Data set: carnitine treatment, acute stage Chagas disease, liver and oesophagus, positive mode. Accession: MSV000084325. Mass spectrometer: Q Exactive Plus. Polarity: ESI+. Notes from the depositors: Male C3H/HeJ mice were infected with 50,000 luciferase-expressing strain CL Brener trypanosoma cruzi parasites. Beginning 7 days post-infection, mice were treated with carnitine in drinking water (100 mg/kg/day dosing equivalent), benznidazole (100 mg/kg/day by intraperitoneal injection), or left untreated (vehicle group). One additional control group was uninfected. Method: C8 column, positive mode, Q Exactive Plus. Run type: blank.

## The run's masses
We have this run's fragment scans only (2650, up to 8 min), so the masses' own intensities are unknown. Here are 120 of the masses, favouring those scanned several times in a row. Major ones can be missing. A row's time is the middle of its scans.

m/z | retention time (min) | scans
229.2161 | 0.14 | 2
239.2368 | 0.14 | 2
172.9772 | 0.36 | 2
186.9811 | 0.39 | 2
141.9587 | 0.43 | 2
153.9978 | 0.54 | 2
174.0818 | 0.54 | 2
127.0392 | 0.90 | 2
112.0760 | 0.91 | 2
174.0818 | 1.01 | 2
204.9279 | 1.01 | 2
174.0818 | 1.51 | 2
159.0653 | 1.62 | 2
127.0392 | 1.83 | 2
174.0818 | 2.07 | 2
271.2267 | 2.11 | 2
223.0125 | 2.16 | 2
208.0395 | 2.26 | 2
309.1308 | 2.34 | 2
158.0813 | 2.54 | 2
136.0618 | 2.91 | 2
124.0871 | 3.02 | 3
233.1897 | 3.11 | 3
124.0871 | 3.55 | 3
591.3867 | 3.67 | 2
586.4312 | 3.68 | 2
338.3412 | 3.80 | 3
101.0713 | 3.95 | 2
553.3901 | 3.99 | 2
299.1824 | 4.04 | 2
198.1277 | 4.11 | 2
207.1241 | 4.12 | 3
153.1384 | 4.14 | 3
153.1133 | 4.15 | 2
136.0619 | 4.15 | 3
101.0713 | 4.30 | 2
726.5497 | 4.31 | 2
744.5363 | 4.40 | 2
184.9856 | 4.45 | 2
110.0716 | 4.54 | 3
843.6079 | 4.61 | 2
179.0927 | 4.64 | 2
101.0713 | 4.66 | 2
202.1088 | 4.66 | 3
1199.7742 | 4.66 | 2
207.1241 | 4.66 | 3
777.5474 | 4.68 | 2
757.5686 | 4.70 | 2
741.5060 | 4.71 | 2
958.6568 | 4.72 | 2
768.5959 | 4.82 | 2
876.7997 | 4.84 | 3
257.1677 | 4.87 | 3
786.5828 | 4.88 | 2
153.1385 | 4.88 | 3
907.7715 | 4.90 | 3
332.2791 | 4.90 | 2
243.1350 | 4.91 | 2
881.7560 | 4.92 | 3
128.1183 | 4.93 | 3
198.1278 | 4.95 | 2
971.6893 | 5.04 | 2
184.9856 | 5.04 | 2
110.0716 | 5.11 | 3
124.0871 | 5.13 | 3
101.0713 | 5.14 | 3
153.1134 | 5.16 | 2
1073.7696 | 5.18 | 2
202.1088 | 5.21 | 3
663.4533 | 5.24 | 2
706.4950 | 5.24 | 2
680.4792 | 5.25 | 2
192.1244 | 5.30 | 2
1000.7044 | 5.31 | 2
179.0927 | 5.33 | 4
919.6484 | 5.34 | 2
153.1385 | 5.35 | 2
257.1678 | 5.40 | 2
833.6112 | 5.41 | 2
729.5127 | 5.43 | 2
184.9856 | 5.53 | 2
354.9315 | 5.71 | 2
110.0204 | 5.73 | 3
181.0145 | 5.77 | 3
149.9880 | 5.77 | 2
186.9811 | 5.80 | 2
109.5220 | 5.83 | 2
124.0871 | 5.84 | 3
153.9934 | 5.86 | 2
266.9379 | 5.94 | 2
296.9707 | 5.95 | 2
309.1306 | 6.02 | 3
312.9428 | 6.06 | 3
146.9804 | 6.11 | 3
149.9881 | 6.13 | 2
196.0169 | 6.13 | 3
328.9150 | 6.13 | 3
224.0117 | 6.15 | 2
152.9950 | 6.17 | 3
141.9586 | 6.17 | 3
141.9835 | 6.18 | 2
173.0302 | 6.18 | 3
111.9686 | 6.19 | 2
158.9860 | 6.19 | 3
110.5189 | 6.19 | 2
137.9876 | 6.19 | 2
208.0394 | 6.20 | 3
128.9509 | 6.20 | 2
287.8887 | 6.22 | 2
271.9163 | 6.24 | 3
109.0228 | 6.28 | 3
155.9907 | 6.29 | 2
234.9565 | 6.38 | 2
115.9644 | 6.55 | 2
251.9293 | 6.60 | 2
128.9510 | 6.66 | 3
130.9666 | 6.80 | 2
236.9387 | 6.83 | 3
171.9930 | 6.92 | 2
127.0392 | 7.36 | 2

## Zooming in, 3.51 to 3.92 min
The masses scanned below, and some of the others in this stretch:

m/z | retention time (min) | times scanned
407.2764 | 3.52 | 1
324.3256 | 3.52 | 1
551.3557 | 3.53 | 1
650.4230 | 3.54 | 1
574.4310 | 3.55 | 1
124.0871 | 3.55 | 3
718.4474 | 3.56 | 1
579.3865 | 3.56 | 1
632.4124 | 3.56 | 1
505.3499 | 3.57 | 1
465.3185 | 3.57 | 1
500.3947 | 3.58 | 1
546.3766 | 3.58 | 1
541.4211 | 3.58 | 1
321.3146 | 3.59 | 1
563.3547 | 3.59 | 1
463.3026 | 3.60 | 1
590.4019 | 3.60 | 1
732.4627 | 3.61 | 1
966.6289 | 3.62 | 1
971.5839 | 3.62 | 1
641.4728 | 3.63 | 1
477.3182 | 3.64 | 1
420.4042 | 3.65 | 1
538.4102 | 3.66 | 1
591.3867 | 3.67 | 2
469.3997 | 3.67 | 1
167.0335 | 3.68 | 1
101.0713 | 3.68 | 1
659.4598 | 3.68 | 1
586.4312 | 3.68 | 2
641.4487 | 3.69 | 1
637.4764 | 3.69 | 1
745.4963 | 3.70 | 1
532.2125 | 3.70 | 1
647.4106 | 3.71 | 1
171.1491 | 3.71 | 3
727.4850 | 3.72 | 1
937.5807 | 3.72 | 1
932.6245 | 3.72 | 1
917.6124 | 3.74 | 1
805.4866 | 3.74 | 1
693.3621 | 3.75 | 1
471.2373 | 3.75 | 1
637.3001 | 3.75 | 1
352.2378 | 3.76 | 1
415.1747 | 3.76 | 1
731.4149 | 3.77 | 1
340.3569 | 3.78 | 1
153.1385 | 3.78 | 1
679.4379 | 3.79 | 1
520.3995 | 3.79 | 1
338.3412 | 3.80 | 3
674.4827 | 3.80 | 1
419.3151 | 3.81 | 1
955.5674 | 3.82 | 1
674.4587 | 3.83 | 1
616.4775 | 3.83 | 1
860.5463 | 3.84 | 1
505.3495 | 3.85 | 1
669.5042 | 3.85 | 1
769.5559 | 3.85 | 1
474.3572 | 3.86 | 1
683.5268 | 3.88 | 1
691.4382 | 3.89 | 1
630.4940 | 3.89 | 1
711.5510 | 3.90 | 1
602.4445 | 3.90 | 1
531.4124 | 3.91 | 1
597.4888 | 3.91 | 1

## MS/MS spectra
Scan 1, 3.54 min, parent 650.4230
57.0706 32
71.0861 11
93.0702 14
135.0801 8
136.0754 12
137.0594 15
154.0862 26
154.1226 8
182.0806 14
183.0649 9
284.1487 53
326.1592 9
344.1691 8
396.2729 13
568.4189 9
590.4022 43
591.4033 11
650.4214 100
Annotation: Neutral losses: C2H4O2 to 590.4022. Fragments with one fitting formula: 93.0702 C7H9+, 71.0861 C5H11+, 57.0706 C4H9+. Candidate ion formulas, none certain: C36H60NO9+ 0.15.

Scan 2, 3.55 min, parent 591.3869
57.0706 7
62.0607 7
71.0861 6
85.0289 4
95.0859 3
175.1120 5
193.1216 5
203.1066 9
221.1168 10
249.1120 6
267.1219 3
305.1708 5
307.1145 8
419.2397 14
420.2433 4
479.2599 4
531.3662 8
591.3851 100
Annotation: Ion C32H56NaO8+, likely [M+Na]+ of C32H56O8; structure open.
Fragment ions: 591.3851 C32H56NaO8+ (precursor) | 531.3662 C30H52NaO6+ (loss of C2H4O2) | 479.2599 C24H40NaO8+ (loss of C8H16) | 419.2397 C22H36NaO6+ (loss of C10H20O2) | 307.1145 C14H20NaO6+ | 305.1708 C16H26NaO4+ | 267.1219 C14H19O5+ | 249.1120 C14H17O4+ | 221.1168 C13H17O3+ | 203.1066 C13H15O2+ | 193.1216 C12H17O2+ | 175.1120 C12H15O+ | 95.0859 C7H11+ | 85.0289 C4H5O2+ | 71.0861 C5H11+ | 57.0706 C4H9+

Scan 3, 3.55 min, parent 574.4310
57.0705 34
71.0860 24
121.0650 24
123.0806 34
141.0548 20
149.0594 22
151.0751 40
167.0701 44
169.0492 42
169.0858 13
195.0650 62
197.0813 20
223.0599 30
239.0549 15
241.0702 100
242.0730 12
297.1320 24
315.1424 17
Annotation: Ion C31H60NO8+, likely [M+NH4]+ of C31H56O8; structure open.
Fragment ions: 315.1424 C15H23O7+ | 297.1320 C15H21O6+ | 241.0702 C11H13O6+ | 239.0549 C11H11O6+ | 223.0599 C11H11O5+ | 197.0813 C10H13O4+ | 195.0650 C10H11O4+ | 169.0858 C9H13O3+ | 169.0492 C8H9O4+ | 167.0701 C9H11O3+ | 151.0751 C9H11O2+ | 149.0594 C9H9O2+ | 141.0548 C7H9O3+ | 123.0806 C8H11O+ | 121.0650 C8H9O+ | 71.0860 C5H11+ | 57.0705 C4H9+

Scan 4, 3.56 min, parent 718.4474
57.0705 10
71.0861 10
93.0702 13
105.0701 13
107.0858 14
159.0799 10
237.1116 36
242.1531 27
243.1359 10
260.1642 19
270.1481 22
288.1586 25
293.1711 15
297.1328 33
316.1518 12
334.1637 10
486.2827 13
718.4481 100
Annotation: Fragments with one fitting formula: 107.0858 C8H11+, 105.0701 C8H9+, 93.0702 C7H9+, 71.0861 C5H11+, 57.0705 C4H9+.

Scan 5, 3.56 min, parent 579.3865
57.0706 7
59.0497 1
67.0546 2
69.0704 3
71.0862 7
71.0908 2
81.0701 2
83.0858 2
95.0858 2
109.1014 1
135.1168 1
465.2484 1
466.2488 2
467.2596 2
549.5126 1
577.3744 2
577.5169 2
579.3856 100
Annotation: Comes out with scan 3, and together they fit one molecule, C31H56O8, as [M+NH4]+ there and [M+Na]+ here. So this ion is probably C31H56NaO8+.
Fragment ions: 579.3856 C31H56NaO8+ (precursor) | 467.2596 C23H40NaO8+ (loss of C8H16) | 465.2484 C23H38NaO8+ (loss of C8H18) | 135.1168 C10H15+ | 109.1014 C8H13+ | 95.0858 C7H11+ | 83.0858 C6H11+ | 81.0701 C6H9+ | 71.0862 C5H11+ | 69.0704 C5H9+ | 67.0546 C5H7+ | 59.0497 C3H7O+ | 57.0706 C4H9+

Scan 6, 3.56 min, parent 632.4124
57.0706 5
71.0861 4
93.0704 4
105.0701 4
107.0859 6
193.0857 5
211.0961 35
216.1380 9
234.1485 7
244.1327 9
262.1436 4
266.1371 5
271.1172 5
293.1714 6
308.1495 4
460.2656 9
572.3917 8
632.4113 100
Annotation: Best ion formula, uncertain: C34H59NNaO8+. Another ion of the same compound would help confirm this.
Fragment ions: 632.4113 C34H59NNaO8+ (precursor) | 572.3917 C32H55NNaO6+ (loss of C2H4O2) | 460.2656 C24H39NNaO6+ (loss of C10H20O2) | 308.1495 C16H22NO5+ | 293.1714 C15H26NaO4+ | 271.1172 C13H19O6+ | 266.1371 C12H21NNaO4+ | 262.1436 C15H20NO3+ | 244.1327 C15H18NO2+ | 234.1485 C14H20NO2+ | 216.1380 C14H18NO+ | 211.0961 C11H15O4+ | 193.0857 C11H13O3+ | 107.0859 C8H11+ | 105.0701 C8H9+ | 93.0704 C7H9+ | 71.0861 C5H11+ | 57.0706 C4H9+

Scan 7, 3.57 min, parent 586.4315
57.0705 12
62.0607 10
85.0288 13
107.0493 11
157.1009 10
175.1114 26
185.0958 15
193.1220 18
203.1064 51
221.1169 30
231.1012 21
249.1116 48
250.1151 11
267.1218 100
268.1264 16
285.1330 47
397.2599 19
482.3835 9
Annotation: Comes out with scan 2, and together they fit one molecule, C32H56O8, as [M+Na]+ there and [M+NH4]+ here. The ion is then C32H60NO8+.
Fragment ions: 482.3835 C28H52NO5+ (loss of C4H8O3) | 397.2599 C22H37O6+ (loss of C10H23NO2) | 285.1330 C14H21O6+ | 267.1218 C14H19O5+ | 249.1116 C14H17O4+ | 231.1012 C14H15O3+ | 221.1169 C13H17O3+ | 203.1064 C13H15O2+ | 193.1220 C12H17O2+ | 185.0958 C13H13O+ | 175.1114 C12H15O+ | 157.1009 C12H13+ | 107.0493 C7H7O+ | 85.0288 C4H5O2+ | 57.0705 C4H9+

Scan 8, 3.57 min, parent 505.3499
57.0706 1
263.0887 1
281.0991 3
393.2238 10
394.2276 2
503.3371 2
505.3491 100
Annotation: Best ion formula, uncertain: C28H50NaO6+.
Fragment ions: 505.3491 C28H50NaO6+ (precursor) | 393.2238 C20H34NaO6+ (loss of C8H16) | 281.0991 C12H18NaO6+ | 263.0887 C12H16NaO5+ | 57.0706 C4H9+

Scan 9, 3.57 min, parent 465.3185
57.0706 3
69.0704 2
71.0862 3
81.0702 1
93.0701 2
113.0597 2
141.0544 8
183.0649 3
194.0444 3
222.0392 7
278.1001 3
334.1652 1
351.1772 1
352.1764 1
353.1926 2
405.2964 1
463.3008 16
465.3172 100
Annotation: Fragments with one fitting formula: 93.0701 C7H9+, 71.0862 C5H11+, 69.0704 C5H9+, 57.0706 C4H9+.

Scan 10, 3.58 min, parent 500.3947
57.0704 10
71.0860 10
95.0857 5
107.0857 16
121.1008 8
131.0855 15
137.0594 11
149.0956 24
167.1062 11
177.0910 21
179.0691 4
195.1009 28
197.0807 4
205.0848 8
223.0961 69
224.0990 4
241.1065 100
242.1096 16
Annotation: Candidate ion formulas, none certain: C28H54NO6+ 0.86. Assuming C28H54NO6+: fragment formulas: 241.1065 C12H17O5+, 223.0961 C12H15O4+, 197.0807 C10H13O4+, 195.1009 C11H15O3+, 177.0910 C11H13O2+, 167.1062 C10H15O2+, 149.0956 C10H13O+, 137.0594 C8H9O2+, 131.0855 C10H11+, 121.1008 C9H13+, 107.0857 C8H11+, 95.0857 C7H11+, 71.0860 C5H11+, 57.0704 C4H9+.

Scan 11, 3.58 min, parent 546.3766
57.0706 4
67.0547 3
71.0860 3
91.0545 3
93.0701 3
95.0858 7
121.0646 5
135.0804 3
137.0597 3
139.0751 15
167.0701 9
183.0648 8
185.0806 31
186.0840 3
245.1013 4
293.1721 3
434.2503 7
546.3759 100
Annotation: Fragments with one fitting formula: 95.0858 C7H11+, 93.0701 C7H9+, 91.0545 C7H7+, 71.0860 C5H11+, 67.0547 C5H7+, 57.0706 C4H9+.

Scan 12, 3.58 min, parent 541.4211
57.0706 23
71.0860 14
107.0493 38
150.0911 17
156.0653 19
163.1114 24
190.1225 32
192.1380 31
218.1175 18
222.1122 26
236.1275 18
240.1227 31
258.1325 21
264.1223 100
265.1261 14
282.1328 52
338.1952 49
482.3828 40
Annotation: Candidate ion formulas, none certain: C30H57N2O6+ 0.52. Assuming C30H57N2O6+: peaks explained: 482.3828 C28H52NO5+, 282.1328 C14H20NO5+, 264.1223 C14H18NO4+, 258.1325 C12H20NO5+, 240.1227 C12H18NO4+, 236.1275 C13H18NO3+, 222.1122 C12H16NO3+, 218.1175 C13H16NO2+, 192.1380 C12H18NO+, 190.1225 C12H16NO+, 163.1114 C11H15O+, 156.0653 C7H10NO3+, 150.0911 C9H12NO+, 107.0493 C7H7O+, 71.0860 C5H11+, 57.0706 C4H9+.

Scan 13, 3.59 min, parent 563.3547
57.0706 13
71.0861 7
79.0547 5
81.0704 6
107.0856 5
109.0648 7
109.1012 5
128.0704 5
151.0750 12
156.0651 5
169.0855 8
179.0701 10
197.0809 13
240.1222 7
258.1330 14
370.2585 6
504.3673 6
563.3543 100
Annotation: Fragments with one fitting formula: 109.1012 C8H13+, 107.0856 C8H11+, 81.0704 C6H9+, 79.0547 C6H7+, 71.0861 C5H11+, 57.0706 C4H9+. Candidate ion formulas, none certain: C27H51N2O10+ 0.17.

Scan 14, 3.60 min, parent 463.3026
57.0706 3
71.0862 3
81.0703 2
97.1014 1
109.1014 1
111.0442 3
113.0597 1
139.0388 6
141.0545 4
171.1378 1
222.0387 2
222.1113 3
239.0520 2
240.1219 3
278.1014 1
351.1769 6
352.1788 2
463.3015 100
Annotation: Best ion formula, uncertain: C25H44NaO6+.
Fragment ions: 463.3015 C25H44NaO6+ (precursor) | 351.1769 C17H28NaO6+ (loss of C8H16) | 239.0520 C9H12NaO6+ | 171.1378 C10H19O2+ | 141.0545 C7H9O3+ | 139.0388 C7H7O3+ | 113.0597 C6H9O2+ | 111.0442 C6H7O2+ | 109.1014 C8H13+ | 97.1014 C7H13+ | 81.0703 C6H9+ | 71.0862 C5H11+ | 57.0706 C4H9+

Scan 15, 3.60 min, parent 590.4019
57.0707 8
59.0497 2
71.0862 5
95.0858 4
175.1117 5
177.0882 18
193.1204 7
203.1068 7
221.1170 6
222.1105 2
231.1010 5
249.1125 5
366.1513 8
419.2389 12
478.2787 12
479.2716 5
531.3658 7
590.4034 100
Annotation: Fragments with one fitting formula: 95.0858 C7H11+, 71.0862 C5H11+, 59.0497 C3H7O+, 57.0707 C4H9+.

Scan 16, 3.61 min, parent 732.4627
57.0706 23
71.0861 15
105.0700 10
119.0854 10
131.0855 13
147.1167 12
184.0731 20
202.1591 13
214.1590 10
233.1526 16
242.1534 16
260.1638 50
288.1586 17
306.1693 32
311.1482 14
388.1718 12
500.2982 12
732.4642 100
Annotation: Fragments with one fitting formula: 147.1167 C11H15+, 131.0855 C10H11+, 119.0854 C9H11+, 105.0700 C8H9+, 71.0861 C5H11+, 57.0706 C4H9+.

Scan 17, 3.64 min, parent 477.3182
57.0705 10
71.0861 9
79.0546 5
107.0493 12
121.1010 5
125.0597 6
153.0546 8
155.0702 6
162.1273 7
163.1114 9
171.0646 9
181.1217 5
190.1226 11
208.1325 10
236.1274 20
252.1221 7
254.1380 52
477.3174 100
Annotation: Fragments with one fitting formula: 162.1273 C11H16N+, 121.1010 C9H13+, 107.0493 C7H7O+, 79.0546 C6H7+, 71.0861 C5H11+, 57.0705 C4H9+.

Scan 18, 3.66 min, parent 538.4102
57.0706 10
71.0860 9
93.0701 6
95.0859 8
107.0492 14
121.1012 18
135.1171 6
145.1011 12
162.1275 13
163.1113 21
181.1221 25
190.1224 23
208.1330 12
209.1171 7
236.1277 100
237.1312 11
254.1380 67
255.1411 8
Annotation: Candidate ion formulas, none certain: C31H56NO6+ 0.89. Assuming C31H56NO6+: assigned product ions: 254.1380 C13H20NO4+, 236.1277 C13H18NO3+, 209.1171 C12H17O3+, 208.1330 C12H18NO2+, 190.1224 C12H16NO+, 181.1221 C11H17O2+, 163.1113 C11H15O+, 162.1275 C11H16N+, 145.1011 C11H13+, 135.1171 C10H15+, 121.1012 C9H13+, 107.0492 C7H7O+, 95.0859 C7H11+, 93.0701 C7H9+, 71.0860 C5H11+, 57.0706 C4H9+.

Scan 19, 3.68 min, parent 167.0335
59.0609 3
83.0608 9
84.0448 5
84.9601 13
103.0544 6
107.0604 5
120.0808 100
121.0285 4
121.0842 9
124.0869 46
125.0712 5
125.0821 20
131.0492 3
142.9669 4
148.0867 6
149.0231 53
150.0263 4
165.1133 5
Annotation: Neutral losses: H2O to 149.0231.

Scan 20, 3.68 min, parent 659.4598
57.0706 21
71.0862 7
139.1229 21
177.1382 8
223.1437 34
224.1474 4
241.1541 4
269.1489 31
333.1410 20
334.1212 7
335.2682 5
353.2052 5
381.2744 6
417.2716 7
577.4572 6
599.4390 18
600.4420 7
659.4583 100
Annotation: Best ion formula, uncertain: C36H64N2NaO7+.
Fragment ions: 659.4583 C36H64N2NaO7+ (precursor) | 599.4390 C34H60N2NaO5+ (loss of C2H4O2) | 417.2716 C22H38N2NaO4+ | 353.2052 C16H30N2NaO5+ | 333.1410 C15H22N2NaO5+ | 269.1489 C13H21N2O4+ | 241.1541 C12H21N2O3+ | 223.1437 C12H19N2O2+ | 177.1382 C11H17N2+ | 139.1229 C8H15N2+ | 71.0862 C5H11+ | 57.0706 C4H9+

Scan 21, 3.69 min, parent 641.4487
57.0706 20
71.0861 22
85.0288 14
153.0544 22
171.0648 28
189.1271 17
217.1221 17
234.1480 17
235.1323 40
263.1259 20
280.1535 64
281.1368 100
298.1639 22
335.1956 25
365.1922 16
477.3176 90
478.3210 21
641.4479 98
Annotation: Fragments with one fitting formula: 85.0288 C4H5O2+, 71.0861 C5H11+, 57.0706 C4H9+.

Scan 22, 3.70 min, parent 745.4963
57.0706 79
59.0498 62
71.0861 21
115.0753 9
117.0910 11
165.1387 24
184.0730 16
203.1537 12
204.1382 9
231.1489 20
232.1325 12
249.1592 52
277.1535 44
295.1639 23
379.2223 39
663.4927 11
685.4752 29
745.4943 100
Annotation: Neutral losses: C2H4O2 to 685.4752. Fragments with one fitting formula: 165.1387 C10H17N2+, 71.0861 C5H11+, 59.0498 C3H7O+, 57.0706 C4H9+.

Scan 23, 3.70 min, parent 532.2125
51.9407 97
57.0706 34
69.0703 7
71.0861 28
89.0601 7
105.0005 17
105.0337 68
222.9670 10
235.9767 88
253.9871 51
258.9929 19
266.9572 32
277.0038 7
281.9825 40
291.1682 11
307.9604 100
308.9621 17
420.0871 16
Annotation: Fragments with one fitting formula: 89.0601 C4H9O2+, 71.0861 C5H11+, 69.0703 C5H9+, 57.0706 C4H9+.

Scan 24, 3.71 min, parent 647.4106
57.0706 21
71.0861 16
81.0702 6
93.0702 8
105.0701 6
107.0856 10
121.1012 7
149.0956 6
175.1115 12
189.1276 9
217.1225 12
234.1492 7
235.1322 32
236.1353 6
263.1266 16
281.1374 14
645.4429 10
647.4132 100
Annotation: Fragments with one fitting formula: 121.1012 C9H13+, 107.0856 C8H11+, 105.0701 C8H9+, 93.0702 C7H9+, 81.0702 C6H9+, 71.0861 C5H11+, 57.0706 C4H9+. Candidate ion formulas, none certain: C32H59N2O11+ 0.08.

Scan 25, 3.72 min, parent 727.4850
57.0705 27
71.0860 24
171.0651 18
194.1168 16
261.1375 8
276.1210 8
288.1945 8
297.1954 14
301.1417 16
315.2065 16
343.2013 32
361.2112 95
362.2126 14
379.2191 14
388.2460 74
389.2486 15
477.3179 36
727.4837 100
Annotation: Fragments with one fitting formula: 71.0860 C5H11+, 57.0705 C4H9+.

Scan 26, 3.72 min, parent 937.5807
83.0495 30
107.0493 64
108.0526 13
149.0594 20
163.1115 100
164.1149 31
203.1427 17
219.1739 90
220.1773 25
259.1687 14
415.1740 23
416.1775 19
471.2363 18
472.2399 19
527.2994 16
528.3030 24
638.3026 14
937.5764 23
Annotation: Fragments with one fitting formula: 107.0493 C7H7O+, 83.0495 C5H7O+.

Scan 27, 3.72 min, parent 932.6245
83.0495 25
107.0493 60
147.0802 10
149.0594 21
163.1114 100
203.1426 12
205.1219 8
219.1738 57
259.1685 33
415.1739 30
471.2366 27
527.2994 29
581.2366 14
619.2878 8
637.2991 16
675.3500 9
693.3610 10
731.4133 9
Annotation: Fragments with one fitting formula: 107.0493 C7H7O+, 83.0495 C5H7O+.

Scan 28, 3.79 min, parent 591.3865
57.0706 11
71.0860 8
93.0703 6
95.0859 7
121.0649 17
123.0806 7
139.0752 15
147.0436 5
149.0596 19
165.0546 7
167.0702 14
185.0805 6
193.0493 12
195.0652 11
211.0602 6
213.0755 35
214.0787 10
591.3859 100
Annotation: Fragments with one fitting formula: 123.0806 C8H11O+, 121.0649 C8H9O+, 95.0859 C7H11+, 93.0703 C7H9+, 71.0860 C5H11+, 57.0706 C4H9+. Candidate ion formulas, none certain: C34H55O8+ 0.27.

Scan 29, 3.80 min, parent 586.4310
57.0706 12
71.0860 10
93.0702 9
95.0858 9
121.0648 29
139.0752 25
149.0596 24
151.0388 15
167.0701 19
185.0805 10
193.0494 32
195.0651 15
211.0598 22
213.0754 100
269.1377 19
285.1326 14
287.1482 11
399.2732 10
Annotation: This mass peaks at the same time as that of scan 2, and the two masses fit one molecule, C32H56O8, as [M+Na]+ there and [M+NH4]+ here. That would make the ion C32H60NO8+.
Fragment ions: 399.2732 C22H39O6+ (loss of C10H21NO2) | 287.1482 C14H23O6+ | 285.1326 C14H21O6+ | 269.1377 C14H21O5+ | 213.0754 C10H13O5+ | 211.0598 C10H11O5+ | 195.0651 C10H11O4+ | 193.0494 C10H9O4+ | 185.0805 C9H13O4+ | 167.0701 C9H11O3+ | 151.0388 C8H7O3+ | 149.0596 C9H9O2+ | 139.0752 C8H11O2+ | 121.0648 C8H9O+ | 95.0858 C7H11+ | 93.0702 C7H9+ | 71.0860 C5H11+ | 57.0706 C4H9+

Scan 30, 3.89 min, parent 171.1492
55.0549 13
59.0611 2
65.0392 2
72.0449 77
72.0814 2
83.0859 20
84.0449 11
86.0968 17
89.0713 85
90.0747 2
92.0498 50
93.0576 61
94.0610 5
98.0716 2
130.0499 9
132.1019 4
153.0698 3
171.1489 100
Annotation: Ion C9H19N2O+, likely [M+H]+ of C9H18N2O; structure open.
Ranked candidates for C9H18N2O [M+H]+: 0.36 3-Cyclohexyl-1,1-dimethylurea, CN(C)C(=O)NC1CCCCC1 | 0.64 something else
Fragment ions: 171.1489 C9H19N2O+ (precursor) | 93.0576 C6H7N+• | 92.0498 C6H6N+ | 89.0713 C3H9N2O+ (loss of C6H10) | 86.0968 C5H12N+ (loss of C4H7NO) | 84.0449 C4H6NO+ (loss of C5H13N) | 83.0859 C6H11+ (loss of C3H8N2O) | 72.0449 C3H6NO+ (loss of C6H13N) | 55.0549 C4H7+ (loss of C5H12N2O)

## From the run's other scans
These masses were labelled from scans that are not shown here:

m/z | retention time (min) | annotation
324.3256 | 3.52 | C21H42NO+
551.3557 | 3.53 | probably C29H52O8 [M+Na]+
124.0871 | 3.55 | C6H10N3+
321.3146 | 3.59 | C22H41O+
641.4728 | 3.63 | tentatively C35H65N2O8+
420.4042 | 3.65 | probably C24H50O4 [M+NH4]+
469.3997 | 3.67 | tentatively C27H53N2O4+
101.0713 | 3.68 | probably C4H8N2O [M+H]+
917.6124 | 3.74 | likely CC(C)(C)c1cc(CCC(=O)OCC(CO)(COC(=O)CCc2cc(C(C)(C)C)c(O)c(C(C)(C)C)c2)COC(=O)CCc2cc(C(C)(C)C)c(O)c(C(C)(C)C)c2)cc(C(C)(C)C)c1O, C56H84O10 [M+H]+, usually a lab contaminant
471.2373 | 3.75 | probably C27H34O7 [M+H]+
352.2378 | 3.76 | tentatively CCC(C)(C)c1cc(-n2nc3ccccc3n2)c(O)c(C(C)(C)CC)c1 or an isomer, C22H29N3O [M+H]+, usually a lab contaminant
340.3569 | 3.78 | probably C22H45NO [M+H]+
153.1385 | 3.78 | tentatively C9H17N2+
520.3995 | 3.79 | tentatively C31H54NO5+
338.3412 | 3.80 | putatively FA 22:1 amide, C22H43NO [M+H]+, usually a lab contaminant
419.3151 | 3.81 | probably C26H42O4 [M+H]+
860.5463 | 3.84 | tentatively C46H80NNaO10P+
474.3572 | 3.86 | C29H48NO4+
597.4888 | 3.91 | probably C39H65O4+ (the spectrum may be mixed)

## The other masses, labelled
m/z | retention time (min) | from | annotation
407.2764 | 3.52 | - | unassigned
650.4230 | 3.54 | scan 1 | unassigned
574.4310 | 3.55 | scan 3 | probably C31H56O8 [M+NH4]+
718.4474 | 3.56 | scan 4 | unassigned
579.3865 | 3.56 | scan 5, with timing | probably [M+Na]+ of the molecule that gives 574.4310 (C31H56O8)
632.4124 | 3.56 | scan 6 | tentatively C34H59NNaO8+
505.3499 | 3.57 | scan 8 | tentatively C28H50NaO6+
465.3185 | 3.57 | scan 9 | unassigned
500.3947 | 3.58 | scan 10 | unassigned
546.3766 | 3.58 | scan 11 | unassigned
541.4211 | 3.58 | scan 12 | unassigned
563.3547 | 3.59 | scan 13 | unassigned
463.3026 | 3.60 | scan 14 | tentatively C25H44NaO6+
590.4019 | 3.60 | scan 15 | unassigned
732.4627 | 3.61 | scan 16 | unassigned
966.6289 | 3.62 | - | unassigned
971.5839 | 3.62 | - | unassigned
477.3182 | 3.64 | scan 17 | unassigned
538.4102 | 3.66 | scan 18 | unassigned
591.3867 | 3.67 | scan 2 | probably C32H56O8 [M+Na]+
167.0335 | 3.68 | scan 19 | unassigned
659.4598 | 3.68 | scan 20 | tentatively C36H64N2NaO7+
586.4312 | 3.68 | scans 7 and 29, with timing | probably [M+NH4]+ of the molecule that gives 591.3867 (C32H56O8)
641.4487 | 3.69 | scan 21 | unassigned
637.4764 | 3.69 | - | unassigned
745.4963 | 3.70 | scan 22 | unassigned
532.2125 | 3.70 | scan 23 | unassigned
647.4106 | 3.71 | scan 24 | unassigned
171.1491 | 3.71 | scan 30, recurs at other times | probably C9H18N2O [M+H]+ (perhaps background, or a peak's tail)
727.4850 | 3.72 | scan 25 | unassigned
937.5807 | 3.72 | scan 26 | unassigned
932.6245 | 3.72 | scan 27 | unassigned
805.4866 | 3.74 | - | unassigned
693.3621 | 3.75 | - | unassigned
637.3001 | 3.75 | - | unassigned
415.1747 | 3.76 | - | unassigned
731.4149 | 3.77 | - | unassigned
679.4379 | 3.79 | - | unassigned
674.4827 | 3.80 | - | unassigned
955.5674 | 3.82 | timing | probably [M+K]+ of the molecule that gives 917.6124 (C56H84O10), usually a lab contaminant
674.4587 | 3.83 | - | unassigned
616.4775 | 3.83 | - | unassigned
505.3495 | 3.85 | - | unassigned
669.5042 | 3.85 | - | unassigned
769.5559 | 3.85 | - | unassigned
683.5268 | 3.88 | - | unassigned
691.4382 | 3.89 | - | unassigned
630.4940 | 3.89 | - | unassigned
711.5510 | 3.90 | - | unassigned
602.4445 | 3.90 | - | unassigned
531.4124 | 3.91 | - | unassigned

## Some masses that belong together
- At 3.55 min, 2 masses probably come from one molecule, C31H56O8: 574.4310 [M+NH4]+ and 579.3865 [M+Na]+.
- At 3.67 min, 2 masses probably come from one molecule, C32H56O8: 591.3867 [M+Na]+ and 586.4312 [M+NH4]+.
- At 3.74 min, 2 masses probably come from one molecule, likely CC(C)(C)c1cc(CCC(=O)OCC(CO)(COC(=O)CCc2cc(C(C)(C)C)c(O)c(C(C)(C)C)c2)COC(=O)CCc2cc(C(C)(C)C)c(O)c(C(C)(C)C)c2)cc(C(C)(C)C)c1O (C56H84O10), usually a lab contaminant: 917.6124 [M+H]+ and 955.5674 [M+K]+.